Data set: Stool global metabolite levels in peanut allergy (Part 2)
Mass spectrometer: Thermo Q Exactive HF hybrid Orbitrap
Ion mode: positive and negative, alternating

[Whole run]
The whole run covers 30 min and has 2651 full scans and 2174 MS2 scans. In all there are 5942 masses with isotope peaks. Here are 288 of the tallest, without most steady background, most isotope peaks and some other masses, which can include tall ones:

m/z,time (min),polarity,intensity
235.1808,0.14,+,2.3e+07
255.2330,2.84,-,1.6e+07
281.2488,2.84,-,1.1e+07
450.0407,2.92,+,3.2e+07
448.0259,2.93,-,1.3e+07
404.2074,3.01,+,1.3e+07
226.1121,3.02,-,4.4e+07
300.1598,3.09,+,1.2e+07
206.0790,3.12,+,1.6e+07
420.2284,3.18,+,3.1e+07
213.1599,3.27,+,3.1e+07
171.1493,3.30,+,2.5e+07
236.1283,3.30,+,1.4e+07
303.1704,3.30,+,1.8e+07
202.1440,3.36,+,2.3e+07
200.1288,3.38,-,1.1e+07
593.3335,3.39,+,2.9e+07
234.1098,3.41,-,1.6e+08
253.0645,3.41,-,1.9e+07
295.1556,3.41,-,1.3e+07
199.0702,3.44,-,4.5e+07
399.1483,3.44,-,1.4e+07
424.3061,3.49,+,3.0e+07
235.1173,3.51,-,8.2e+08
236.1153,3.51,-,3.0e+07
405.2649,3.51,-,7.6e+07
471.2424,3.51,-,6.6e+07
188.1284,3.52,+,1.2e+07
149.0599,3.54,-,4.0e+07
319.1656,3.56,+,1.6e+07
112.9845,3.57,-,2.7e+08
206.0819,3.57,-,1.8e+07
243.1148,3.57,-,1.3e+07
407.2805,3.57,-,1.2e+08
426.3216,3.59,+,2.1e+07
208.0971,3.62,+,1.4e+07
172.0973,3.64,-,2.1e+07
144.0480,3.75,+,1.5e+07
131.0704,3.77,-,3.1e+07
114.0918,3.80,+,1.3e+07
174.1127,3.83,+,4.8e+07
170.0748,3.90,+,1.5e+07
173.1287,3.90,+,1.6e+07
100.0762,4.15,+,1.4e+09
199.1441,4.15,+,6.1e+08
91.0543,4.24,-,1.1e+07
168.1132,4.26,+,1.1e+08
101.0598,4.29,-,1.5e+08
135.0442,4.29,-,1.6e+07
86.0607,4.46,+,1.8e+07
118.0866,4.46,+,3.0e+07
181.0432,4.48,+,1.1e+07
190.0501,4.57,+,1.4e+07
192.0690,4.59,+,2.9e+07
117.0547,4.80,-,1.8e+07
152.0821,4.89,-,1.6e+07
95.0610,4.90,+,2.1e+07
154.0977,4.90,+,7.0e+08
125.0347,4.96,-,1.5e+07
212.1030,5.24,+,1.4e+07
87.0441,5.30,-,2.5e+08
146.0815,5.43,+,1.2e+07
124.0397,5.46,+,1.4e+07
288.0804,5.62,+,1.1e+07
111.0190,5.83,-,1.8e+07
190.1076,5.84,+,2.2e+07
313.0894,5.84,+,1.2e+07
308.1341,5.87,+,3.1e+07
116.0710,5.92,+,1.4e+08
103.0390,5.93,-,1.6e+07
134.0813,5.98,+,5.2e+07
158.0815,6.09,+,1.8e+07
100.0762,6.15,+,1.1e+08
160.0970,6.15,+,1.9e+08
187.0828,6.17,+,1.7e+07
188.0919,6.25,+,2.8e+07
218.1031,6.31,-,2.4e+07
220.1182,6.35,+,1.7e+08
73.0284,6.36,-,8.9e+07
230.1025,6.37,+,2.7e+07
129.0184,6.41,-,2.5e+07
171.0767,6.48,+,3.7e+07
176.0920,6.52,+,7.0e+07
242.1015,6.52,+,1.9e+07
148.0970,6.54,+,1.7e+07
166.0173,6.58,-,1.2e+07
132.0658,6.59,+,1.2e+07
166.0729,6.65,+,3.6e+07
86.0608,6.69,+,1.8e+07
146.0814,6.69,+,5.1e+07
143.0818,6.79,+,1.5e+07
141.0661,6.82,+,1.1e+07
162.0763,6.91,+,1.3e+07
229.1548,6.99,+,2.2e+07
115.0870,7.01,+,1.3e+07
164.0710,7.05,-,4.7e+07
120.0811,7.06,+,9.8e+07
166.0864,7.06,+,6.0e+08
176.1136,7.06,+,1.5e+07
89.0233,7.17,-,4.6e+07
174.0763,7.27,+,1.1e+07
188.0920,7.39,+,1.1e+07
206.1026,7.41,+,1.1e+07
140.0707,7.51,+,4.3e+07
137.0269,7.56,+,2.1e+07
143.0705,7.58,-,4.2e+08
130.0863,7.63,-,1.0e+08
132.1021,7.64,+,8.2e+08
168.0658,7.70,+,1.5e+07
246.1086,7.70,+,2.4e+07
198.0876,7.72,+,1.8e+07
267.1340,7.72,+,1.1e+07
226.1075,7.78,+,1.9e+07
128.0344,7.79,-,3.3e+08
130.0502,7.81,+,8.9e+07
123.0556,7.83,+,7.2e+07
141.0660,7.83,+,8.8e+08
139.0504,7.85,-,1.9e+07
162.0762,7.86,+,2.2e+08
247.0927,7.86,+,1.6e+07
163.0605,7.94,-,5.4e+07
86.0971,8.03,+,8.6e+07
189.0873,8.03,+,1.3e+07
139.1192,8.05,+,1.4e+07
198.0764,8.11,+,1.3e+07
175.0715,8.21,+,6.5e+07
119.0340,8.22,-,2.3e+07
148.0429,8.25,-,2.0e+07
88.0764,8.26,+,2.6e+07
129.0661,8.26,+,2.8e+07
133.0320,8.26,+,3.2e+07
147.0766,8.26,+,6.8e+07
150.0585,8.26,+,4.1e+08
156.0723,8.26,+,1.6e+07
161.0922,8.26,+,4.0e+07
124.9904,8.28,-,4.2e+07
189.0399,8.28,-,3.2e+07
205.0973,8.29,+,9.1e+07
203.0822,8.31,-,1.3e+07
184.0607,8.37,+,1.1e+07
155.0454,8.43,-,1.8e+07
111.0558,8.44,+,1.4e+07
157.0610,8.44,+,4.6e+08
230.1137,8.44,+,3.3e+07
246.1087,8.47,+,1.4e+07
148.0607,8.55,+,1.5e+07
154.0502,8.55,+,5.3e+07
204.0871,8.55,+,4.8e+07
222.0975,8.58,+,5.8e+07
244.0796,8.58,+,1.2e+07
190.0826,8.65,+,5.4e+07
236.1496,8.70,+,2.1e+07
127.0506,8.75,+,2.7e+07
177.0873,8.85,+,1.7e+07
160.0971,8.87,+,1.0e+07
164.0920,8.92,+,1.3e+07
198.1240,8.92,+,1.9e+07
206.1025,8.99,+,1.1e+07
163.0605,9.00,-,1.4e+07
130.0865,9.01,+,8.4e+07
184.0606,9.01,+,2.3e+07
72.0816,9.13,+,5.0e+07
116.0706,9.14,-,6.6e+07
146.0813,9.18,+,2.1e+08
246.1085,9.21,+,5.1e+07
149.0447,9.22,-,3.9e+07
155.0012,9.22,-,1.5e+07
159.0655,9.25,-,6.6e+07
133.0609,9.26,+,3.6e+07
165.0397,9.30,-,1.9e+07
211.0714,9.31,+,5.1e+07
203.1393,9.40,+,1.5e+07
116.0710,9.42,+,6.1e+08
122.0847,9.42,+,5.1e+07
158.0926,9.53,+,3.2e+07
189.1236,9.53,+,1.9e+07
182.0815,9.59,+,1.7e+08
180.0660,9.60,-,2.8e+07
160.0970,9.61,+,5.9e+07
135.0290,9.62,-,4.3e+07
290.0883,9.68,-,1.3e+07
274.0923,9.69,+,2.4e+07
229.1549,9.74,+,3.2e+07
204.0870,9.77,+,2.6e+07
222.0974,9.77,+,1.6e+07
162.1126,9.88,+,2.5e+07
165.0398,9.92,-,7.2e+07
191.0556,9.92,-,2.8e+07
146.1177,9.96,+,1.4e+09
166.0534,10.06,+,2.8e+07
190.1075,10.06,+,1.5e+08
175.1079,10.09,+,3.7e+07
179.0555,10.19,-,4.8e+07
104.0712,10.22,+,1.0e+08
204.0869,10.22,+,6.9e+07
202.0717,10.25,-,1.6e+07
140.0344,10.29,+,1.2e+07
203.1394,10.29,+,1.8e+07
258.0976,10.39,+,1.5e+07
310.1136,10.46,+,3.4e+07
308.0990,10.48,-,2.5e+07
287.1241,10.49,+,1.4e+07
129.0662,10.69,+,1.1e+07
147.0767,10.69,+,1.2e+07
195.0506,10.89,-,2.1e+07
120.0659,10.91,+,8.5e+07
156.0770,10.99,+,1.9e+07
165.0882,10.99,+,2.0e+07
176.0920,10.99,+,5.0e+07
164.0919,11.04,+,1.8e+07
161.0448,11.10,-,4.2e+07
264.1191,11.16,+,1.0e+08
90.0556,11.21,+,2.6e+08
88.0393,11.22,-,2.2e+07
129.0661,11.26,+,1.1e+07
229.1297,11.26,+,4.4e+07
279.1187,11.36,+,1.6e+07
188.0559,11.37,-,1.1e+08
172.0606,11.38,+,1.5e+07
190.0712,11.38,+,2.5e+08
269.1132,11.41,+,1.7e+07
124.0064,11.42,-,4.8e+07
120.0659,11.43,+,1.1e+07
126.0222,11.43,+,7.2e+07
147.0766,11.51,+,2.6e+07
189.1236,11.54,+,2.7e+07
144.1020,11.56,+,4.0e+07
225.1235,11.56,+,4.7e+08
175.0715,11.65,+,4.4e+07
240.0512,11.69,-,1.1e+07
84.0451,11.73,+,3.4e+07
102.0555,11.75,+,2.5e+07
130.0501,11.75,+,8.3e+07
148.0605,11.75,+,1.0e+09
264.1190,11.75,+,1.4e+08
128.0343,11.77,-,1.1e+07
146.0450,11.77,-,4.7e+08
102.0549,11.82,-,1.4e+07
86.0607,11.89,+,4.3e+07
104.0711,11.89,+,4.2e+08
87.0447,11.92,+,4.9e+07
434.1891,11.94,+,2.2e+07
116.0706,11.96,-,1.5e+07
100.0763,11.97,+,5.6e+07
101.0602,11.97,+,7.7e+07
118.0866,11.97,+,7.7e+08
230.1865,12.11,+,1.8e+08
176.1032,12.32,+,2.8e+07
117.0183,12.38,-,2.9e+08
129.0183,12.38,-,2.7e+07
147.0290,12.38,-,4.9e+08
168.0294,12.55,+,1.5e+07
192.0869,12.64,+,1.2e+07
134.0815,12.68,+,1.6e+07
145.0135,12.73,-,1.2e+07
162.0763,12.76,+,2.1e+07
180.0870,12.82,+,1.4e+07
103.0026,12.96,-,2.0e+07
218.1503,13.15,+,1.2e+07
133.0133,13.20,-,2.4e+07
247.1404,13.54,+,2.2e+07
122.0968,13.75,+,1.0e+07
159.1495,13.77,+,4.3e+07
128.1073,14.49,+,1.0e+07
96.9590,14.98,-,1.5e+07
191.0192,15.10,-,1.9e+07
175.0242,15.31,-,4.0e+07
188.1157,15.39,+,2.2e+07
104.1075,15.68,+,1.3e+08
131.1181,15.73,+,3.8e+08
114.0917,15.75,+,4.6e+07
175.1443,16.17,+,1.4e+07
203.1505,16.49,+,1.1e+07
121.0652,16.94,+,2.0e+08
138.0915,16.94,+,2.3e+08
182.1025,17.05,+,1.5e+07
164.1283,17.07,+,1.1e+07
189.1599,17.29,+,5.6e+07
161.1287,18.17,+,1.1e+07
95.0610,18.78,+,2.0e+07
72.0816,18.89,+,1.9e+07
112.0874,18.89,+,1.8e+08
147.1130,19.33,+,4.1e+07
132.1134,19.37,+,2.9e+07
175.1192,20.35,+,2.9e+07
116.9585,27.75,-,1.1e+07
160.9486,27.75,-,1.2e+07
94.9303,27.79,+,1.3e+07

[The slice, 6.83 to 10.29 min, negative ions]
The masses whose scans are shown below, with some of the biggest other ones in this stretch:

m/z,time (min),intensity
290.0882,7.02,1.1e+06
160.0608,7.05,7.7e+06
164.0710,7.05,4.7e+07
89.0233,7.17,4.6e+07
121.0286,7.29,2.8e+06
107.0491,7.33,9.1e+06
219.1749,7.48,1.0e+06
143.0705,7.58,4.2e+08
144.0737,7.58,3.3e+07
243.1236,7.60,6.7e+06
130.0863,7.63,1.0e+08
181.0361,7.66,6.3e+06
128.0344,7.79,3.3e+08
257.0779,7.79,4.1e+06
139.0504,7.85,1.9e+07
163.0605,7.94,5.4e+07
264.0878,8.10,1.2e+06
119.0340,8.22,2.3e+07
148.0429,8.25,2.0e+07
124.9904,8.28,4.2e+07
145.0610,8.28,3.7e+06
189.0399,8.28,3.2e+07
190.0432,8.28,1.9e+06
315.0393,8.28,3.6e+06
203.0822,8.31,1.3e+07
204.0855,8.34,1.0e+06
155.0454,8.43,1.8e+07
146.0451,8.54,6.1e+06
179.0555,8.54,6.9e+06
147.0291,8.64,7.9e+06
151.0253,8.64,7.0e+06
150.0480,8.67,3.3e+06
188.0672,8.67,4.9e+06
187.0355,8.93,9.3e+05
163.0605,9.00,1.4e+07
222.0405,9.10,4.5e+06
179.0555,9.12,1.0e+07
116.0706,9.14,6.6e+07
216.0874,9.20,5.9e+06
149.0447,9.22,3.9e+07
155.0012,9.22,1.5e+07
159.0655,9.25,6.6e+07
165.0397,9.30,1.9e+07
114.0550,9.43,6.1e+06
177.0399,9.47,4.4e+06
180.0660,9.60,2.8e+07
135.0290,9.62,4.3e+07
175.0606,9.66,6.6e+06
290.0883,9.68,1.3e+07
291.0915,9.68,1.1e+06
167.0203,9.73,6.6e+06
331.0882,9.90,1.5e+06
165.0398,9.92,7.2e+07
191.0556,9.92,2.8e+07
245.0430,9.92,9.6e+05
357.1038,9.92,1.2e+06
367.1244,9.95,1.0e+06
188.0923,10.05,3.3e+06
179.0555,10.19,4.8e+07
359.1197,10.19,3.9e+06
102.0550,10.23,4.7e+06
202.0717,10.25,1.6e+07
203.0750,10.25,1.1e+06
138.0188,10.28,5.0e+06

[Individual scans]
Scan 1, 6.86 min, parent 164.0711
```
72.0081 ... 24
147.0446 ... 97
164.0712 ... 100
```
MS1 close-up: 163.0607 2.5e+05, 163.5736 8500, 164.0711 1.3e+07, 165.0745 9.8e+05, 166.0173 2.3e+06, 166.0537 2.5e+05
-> Ion formula C9H10NO2-; adduct and structure open. Estimated probability 1.00. Likely class: Carboxylic acids and derivatives.
Fragment ions:
  147.0446: C9H7O2- (loss of NH3)
  164.0712: precursor

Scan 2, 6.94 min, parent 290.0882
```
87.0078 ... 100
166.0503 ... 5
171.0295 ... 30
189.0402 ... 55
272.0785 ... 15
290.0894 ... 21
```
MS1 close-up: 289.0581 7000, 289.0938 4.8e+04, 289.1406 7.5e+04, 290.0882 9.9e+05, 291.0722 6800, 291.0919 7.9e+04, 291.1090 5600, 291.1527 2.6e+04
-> Ion C11H16NO8-, likely [M-H]- of C11H17NO8; structure open. Estimated probability 0.86.
Fragment ions:
  166.0503: C8H8NO3-
  171.0295: C7H7O5-
  189.0402: C7H9O6-
  272.0785: C11H14NO7- (loss of H2O)
  290.0894: precursor
Structure candidates for C11H17NO8 [M-H]-, most likely first:
  5-N-Acetyl-2-deoxy-2,3-didehydro-neuraminic acid, CC(=O)NC1C(O)C=C(C(=O)O)OC1C(O)C(O)CO, p=0.40
  N-acetyl-2,7-anhydro-alpha-neuraminic acid, CC(=O)NC1C(O)CC2(C(=O)O)OC(C(O)CO)C1O2, p=0.07
  C=C(OC(C(C=O)NC(C)=O)C(O)C(O)CO)C(=O)O, p=0.04
  other, p=0.49

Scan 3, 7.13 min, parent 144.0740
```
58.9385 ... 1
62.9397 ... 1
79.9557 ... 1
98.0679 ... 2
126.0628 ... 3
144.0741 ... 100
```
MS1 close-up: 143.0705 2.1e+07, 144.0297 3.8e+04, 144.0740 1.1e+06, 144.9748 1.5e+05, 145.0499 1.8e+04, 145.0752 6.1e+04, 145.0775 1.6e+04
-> Neutral losses: H2O to 126.0628, CH2O2 to 98.0679. Formula: undetermined. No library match.

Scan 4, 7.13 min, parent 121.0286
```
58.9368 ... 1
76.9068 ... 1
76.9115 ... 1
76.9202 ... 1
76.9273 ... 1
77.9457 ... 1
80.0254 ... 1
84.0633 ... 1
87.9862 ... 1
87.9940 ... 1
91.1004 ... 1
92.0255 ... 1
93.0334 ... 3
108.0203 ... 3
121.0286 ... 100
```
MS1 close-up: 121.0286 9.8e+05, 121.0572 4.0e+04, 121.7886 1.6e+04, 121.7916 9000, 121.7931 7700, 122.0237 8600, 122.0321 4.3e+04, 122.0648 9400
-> Neutral losses: CO to 93.0334. By mass alone: 108.0203 C4H2N3O-. Formula: undetermined. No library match.

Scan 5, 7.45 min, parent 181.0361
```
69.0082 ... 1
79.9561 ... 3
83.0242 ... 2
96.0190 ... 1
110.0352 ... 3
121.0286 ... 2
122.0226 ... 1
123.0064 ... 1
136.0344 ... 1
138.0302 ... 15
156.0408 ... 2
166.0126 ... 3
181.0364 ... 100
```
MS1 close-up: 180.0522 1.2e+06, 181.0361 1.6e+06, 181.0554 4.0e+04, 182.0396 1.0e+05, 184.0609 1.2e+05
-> Ion formula probably C6H5N4O3-. This spectrum alone may not be enough to confirm it.

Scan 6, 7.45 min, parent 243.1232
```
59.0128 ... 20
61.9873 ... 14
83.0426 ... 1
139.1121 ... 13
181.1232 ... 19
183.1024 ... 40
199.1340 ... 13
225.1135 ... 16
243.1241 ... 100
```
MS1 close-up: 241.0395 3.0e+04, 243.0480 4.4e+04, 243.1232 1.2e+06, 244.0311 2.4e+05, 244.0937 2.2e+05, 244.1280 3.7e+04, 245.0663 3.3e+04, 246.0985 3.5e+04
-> Ion formula C12H19O5-; adduct and structure open. Estimated probability 1.00.
Fragment ions:
  181.1232: C11H17O2- (loss of CH2O3)
  183.1024: C10H15O3- (loss of C2H4O2)
  199.1340: C11H19O3- (loss of CO2)
  225.1135: C12H17O4- (loss of H2O)
  243.1241: precursor

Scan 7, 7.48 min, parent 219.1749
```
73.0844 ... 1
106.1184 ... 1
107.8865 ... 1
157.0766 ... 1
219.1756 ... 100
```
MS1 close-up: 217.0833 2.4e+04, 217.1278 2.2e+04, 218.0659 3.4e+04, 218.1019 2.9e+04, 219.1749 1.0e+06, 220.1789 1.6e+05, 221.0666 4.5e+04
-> Ion formula C15H23O-; adduct and structure open. This scan alone may not settle the call.

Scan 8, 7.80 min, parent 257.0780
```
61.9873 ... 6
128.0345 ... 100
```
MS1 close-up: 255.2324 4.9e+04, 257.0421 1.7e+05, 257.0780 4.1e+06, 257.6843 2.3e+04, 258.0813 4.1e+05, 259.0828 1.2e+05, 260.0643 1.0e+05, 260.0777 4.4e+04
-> Ion formula probably C10H13N2O6-. This ion alone may not settle the call.

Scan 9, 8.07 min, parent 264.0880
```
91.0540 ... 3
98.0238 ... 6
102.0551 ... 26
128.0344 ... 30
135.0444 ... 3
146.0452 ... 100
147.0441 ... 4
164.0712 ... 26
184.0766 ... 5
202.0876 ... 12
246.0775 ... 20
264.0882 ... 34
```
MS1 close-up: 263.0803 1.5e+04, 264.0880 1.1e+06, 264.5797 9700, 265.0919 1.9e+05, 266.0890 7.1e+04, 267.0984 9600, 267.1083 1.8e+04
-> Best structure, with high confidence: N-Phenylacetylglutamic acid, O=C(O)CCC(NC(=O)Cc1ccccc1)C(=O)O (C13H15NO5, [M-H]-). Estimated probability 0.90. Likely class: Carboxylic acids and derivatives.
Fragment ions:
  146.0452: C5H8NO4- (piece *NC(CCC(=O)O)C(=O)O)
  164.0712: C9H10NO2-
  184.0766: C12H10NO- (loss of CH4O4)
  202.0876: C12H12NO2- (loss of CH2O3)
  246.0775: C13H12NO4- (loss of H2O)
  264.0882: precursor
Structure candidates for C13H15NO5 [M-H]-, most likely first:
  N-Phenylacetylglutamic acid, O=C(O)CCC(NC(=O)Cc1ccccc1)C(=O)O, p=0.90
  other, p=0.10

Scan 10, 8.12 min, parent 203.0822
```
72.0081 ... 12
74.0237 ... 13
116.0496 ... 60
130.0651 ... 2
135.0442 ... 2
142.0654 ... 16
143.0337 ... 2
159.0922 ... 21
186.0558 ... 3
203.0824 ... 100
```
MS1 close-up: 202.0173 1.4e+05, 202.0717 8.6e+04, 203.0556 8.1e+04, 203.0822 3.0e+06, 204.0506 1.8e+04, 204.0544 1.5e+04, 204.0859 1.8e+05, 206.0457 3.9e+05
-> Putatively Tryptophan (C11H12N2O2, [M-H]-): NC(Cc1c[nH]c2ccccc12)C(=O)O. Compound class: Organoheterocyclic compounds > Indoles and derivatives.
Fragment ions:
  159.0922: C10H11N2- (loss of CO2)
  186.0558: C11H8NO2- (loss of NH3)
  203.0824: precursor

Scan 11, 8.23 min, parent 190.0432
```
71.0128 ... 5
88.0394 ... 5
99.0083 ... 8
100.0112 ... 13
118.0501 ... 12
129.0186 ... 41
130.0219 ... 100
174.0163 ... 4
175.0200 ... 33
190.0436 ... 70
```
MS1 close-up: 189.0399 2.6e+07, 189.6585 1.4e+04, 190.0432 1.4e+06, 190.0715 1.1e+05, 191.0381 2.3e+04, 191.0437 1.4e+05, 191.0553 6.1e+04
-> Neutral losses: C2H4O2 to 130.0219. Formula: undetermined. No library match.

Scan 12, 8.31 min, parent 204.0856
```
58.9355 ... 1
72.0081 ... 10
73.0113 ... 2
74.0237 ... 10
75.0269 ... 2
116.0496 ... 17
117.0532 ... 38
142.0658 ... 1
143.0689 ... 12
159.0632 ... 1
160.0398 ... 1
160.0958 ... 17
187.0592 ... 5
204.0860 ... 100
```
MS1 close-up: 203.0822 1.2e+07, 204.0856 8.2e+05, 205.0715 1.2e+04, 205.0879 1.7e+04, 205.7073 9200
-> Neutral losses: NH3 to 187.0592, CO2 to 160.0958. Formula: undetermined. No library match.

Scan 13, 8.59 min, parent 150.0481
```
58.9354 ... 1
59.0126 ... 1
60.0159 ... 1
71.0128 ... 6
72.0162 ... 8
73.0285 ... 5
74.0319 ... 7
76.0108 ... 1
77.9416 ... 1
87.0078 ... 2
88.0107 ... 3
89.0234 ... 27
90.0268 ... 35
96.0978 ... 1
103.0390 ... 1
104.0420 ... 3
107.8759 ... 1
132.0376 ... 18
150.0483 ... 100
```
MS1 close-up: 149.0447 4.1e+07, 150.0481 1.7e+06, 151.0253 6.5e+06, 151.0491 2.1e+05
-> Neutral losses: H2O to 132.0376, C2H4O2 to 90.0268. Formula: undetermined. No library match.

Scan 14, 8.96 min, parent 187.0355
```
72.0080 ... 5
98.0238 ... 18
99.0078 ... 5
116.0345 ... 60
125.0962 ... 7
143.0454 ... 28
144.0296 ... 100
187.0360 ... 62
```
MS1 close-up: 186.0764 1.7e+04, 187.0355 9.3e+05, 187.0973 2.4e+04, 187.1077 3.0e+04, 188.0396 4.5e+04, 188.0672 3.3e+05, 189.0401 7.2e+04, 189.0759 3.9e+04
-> Neutral losses: HNCO to 144.0296, CO2 to 143.0454. Formula: undetermined. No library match.

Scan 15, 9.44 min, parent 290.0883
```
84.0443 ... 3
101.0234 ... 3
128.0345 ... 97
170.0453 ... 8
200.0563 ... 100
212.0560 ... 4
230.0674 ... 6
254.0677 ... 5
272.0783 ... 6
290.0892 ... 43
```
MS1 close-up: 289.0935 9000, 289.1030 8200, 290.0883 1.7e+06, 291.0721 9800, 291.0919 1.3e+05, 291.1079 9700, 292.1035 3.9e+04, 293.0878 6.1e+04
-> Ion C11H16NO8-, likely [M-H]- of C11H17NO8; structure open. Estimated probability 0.99. Likely class: Carboxylic acids and derivatives.
Fragment ions:
  170.0453: C7H8NO4-
  200.0563: C8H10NO5- (loss of C3H6O3)
  230.0674: C9H12NO6- (loss of C2H4O2)
  254.0677: C11H12NO6- (loss of 2 H2O)
  272.0783: C11H14NO7- (loss of H2O)
  290.0892: precursor

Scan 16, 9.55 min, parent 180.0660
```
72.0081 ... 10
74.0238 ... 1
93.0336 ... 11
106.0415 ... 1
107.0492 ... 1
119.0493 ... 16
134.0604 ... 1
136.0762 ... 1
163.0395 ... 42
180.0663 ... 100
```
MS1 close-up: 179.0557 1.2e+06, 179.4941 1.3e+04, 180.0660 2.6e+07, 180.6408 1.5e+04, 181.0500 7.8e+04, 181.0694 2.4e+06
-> Neutral formula C9H11NO3 ([M-H]-); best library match Tyrosine, SMILES NC(Cc1ccc(O)cc1)C(=O)O. (Organic acids and derivatives / Carboxylic acids and derivatives).
Fragment ions:
  136.0762: C8H10NO- (loss of CO2)
  163.0395: C9H7O3- (loss of NH3)
  180.0663: precursor

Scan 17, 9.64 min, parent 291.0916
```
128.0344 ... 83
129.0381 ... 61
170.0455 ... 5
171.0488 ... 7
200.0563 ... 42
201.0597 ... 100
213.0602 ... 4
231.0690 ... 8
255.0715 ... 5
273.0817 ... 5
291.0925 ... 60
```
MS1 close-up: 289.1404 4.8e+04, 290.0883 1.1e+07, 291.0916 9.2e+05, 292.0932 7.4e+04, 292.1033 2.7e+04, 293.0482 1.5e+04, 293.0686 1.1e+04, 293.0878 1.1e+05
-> Ion formula probably C11H16NO8-. The selected precursor is its M+1 isotope peak.

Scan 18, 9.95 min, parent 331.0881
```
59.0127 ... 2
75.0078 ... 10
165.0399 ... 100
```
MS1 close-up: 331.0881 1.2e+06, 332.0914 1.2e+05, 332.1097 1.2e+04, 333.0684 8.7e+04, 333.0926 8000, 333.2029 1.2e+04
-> Ion formula C10H19O12-; adduct and structure open. Estimated probability 0.98. Likely class: Organooxygen compounds. This ion alone may not settle the call.
Fragment ions:
  165.0399: C5H9O6-

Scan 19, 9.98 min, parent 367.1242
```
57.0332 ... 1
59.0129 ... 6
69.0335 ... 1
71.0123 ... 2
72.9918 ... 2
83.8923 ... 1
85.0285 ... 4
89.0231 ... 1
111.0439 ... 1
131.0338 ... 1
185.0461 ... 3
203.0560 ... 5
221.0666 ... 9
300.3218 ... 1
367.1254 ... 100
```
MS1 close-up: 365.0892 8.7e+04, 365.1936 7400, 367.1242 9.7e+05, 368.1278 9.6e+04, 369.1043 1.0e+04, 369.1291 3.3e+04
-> Ion formula probably C14H23O11-. Estimated probability 0.77.
Fragment ions:
  185.0461: C8H9O5-
  203.0560: C8H11O6-
  221.0666: C8H13O7-
  367.1254: precursor
Structure candidates for C14H24O11 [M-H]-, most likely first:
  COC1OC(CO)C(OC2OC(C(=O)O)C(C)C(O)C2O)C(O)C1O, p=0.18
  COC1C(CO)OC(OC2C(C(=O)O)OC(O)C(O)C2O)C(C)C1O, p=0.11
  C=CC1(CO)OC(OC2C(CO)OC(O)C(O)C2O)C(O)C(O)C1O, p=0.10
  CC1C(O)OC(CO)C(OC2OC(CC(=O)O)C(O)C(O)C2O)C1O, p=0.06
  CC(=O)OC1C(C)OC(OC2C(O)C(O)OC(CO)C2O)C(O)C1O, p=0.06
  other, p=0.49

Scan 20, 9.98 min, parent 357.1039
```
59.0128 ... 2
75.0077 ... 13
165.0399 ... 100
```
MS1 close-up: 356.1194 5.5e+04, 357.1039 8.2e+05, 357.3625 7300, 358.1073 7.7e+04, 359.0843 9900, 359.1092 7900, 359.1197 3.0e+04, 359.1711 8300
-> Ion formula C12H21O12-; adduct and structure open. Estimated probability 0.99.
Fragment ions:
  165.0399: C5H9O6-

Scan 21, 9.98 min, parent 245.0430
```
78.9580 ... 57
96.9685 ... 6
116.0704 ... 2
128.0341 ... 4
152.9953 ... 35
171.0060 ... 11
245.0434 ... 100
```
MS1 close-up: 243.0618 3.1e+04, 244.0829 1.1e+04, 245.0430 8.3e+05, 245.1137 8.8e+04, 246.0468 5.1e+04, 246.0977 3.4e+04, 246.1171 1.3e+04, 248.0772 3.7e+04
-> Ion formula probably C6H14O8P-. This spectrum alone may not be enough to confirm it.

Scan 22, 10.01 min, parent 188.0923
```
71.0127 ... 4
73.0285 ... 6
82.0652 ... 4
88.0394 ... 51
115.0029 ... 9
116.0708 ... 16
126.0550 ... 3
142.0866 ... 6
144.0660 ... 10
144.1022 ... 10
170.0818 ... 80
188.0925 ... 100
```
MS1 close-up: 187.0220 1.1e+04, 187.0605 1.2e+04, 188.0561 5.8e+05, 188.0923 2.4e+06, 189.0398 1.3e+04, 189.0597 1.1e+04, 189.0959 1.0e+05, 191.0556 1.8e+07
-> Ion formula C8H14NO4-; adduct and structure open. Estimated probability 0.98. Likely class: Carboxylic acids and derivatives.
Fragment ions:
  144.0660: C6H10NO3- (loss of C2H4O)
  170.0818: C8H12NO3- (loss of H2O)
  188.0925: precursor

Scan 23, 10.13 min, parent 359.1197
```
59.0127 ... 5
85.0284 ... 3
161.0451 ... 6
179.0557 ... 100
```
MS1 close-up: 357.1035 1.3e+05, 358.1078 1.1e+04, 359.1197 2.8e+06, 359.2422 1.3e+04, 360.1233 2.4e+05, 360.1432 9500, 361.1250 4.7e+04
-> Ion formula C12H23O12-; adduct and structure open. Estimated probability 0.99. Likely class: Organooxygen compounds.
Fragment ions:
  161.0451: C6H9O5-
  179.0557: C6H11O6-

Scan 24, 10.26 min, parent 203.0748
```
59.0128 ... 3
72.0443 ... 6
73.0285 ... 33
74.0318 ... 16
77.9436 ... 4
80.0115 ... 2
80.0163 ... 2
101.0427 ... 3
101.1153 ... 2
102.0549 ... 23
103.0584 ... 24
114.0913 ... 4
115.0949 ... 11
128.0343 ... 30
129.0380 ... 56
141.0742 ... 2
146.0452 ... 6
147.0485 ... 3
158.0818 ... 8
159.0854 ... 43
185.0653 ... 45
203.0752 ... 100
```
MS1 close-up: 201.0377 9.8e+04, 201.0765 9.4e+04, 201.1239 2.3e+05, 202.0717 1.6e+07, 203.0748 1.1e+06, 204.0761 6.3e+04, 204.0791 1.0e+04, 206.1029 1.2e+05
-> Neutral losses: H2O to 185.0653, CO2 to 159.0854. Formula candidates: C9H15O3S-, score 0.70. Top candidate: [M-H]- of C9H16O3S. If C9H15O3S-: fragments: 185.0653 C9H13O2S-, 159.0854 C8H15OS-, 147.0485 C6H11O2S-, 129.0380 C6H9OS-, 103.0584 C5H11S-, 101.0427 C5H9S-. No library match.

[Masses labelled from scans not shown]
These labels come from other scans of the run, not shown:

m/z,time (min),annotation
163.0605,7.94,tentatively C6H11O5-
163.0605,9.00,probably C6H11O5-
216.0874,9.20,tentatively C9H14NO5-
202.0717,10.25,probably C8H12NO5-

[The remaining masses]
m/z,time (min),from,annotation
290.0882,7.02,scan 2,probably C11H17NO8 [M-H]-
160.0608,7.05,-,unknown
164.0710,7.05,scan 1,C9H10NO2-
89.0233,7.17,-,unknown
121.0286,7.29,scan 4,unknown
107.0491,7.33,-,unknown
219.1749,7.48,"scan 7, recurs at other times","probably C15H23O- (perhaps background, or a peak's tail)"
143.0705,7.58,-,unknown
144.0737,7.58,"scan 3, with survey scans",probably an isotope peak of 143.0705
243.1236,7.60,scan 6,C12H19O5-
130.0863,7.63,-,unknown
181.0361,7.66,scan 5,tentatively C6H5N4O3-
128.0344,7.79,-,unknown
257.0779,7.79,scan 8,tentatively C10H13N2O6-
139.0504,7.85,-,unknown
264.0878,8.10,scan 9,"N-Phenylacetylglutamic acid, C13H15NO5 [M-H]-"
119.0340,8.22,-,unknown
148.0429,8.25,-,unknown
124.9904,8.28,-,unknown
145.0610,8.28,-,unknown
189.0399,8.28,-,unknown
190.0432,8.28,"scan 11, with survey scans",probably an isotope peak of 189.0399
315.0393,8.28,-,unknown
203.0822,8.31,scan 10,"putatively Tryptophan, C11H12N2O2 [M-H]-"
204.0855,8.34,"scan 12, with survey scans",probably an isotope peak of 203.0822
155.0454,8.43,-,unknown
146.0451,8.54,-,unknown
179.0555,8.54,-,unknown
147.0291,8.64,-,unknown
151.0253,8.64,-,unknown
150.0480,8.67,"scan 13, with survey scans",probably an isotope peak of 149.0447
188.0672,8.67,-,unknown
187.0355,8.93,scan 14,unknown
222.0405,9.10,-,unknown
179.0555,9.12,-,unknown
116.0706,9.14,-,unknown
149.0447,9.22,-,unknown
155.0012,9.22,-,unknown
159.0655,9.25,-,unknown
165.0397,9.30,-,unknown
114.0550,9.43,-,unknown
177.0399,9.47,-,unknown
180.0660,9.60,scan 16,"putatively Tyrosine, C9H11NO3 [M-H]-"
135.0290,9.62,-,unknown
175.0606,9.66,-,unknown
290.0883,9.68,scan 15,probably C11H17NO8 [M-H]-
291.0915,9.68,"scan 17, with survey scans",probably an isotope peak of 290.0883
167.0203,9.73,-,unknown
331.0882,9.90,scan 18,probably C10H19O12-
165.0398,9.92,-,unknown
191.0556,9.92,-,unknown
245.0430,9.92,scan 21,tentatively C6H14O8P-
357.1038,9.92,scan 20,C12H21O12-
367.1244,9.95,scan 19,tentatively C14H23O11-
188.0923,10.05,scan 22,C8H14NO4-
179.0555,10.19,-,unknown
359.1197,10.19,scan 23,C12H23O12-
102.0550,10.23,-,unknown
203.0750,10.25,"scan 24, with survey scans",probably an isotope peak of 202.0717
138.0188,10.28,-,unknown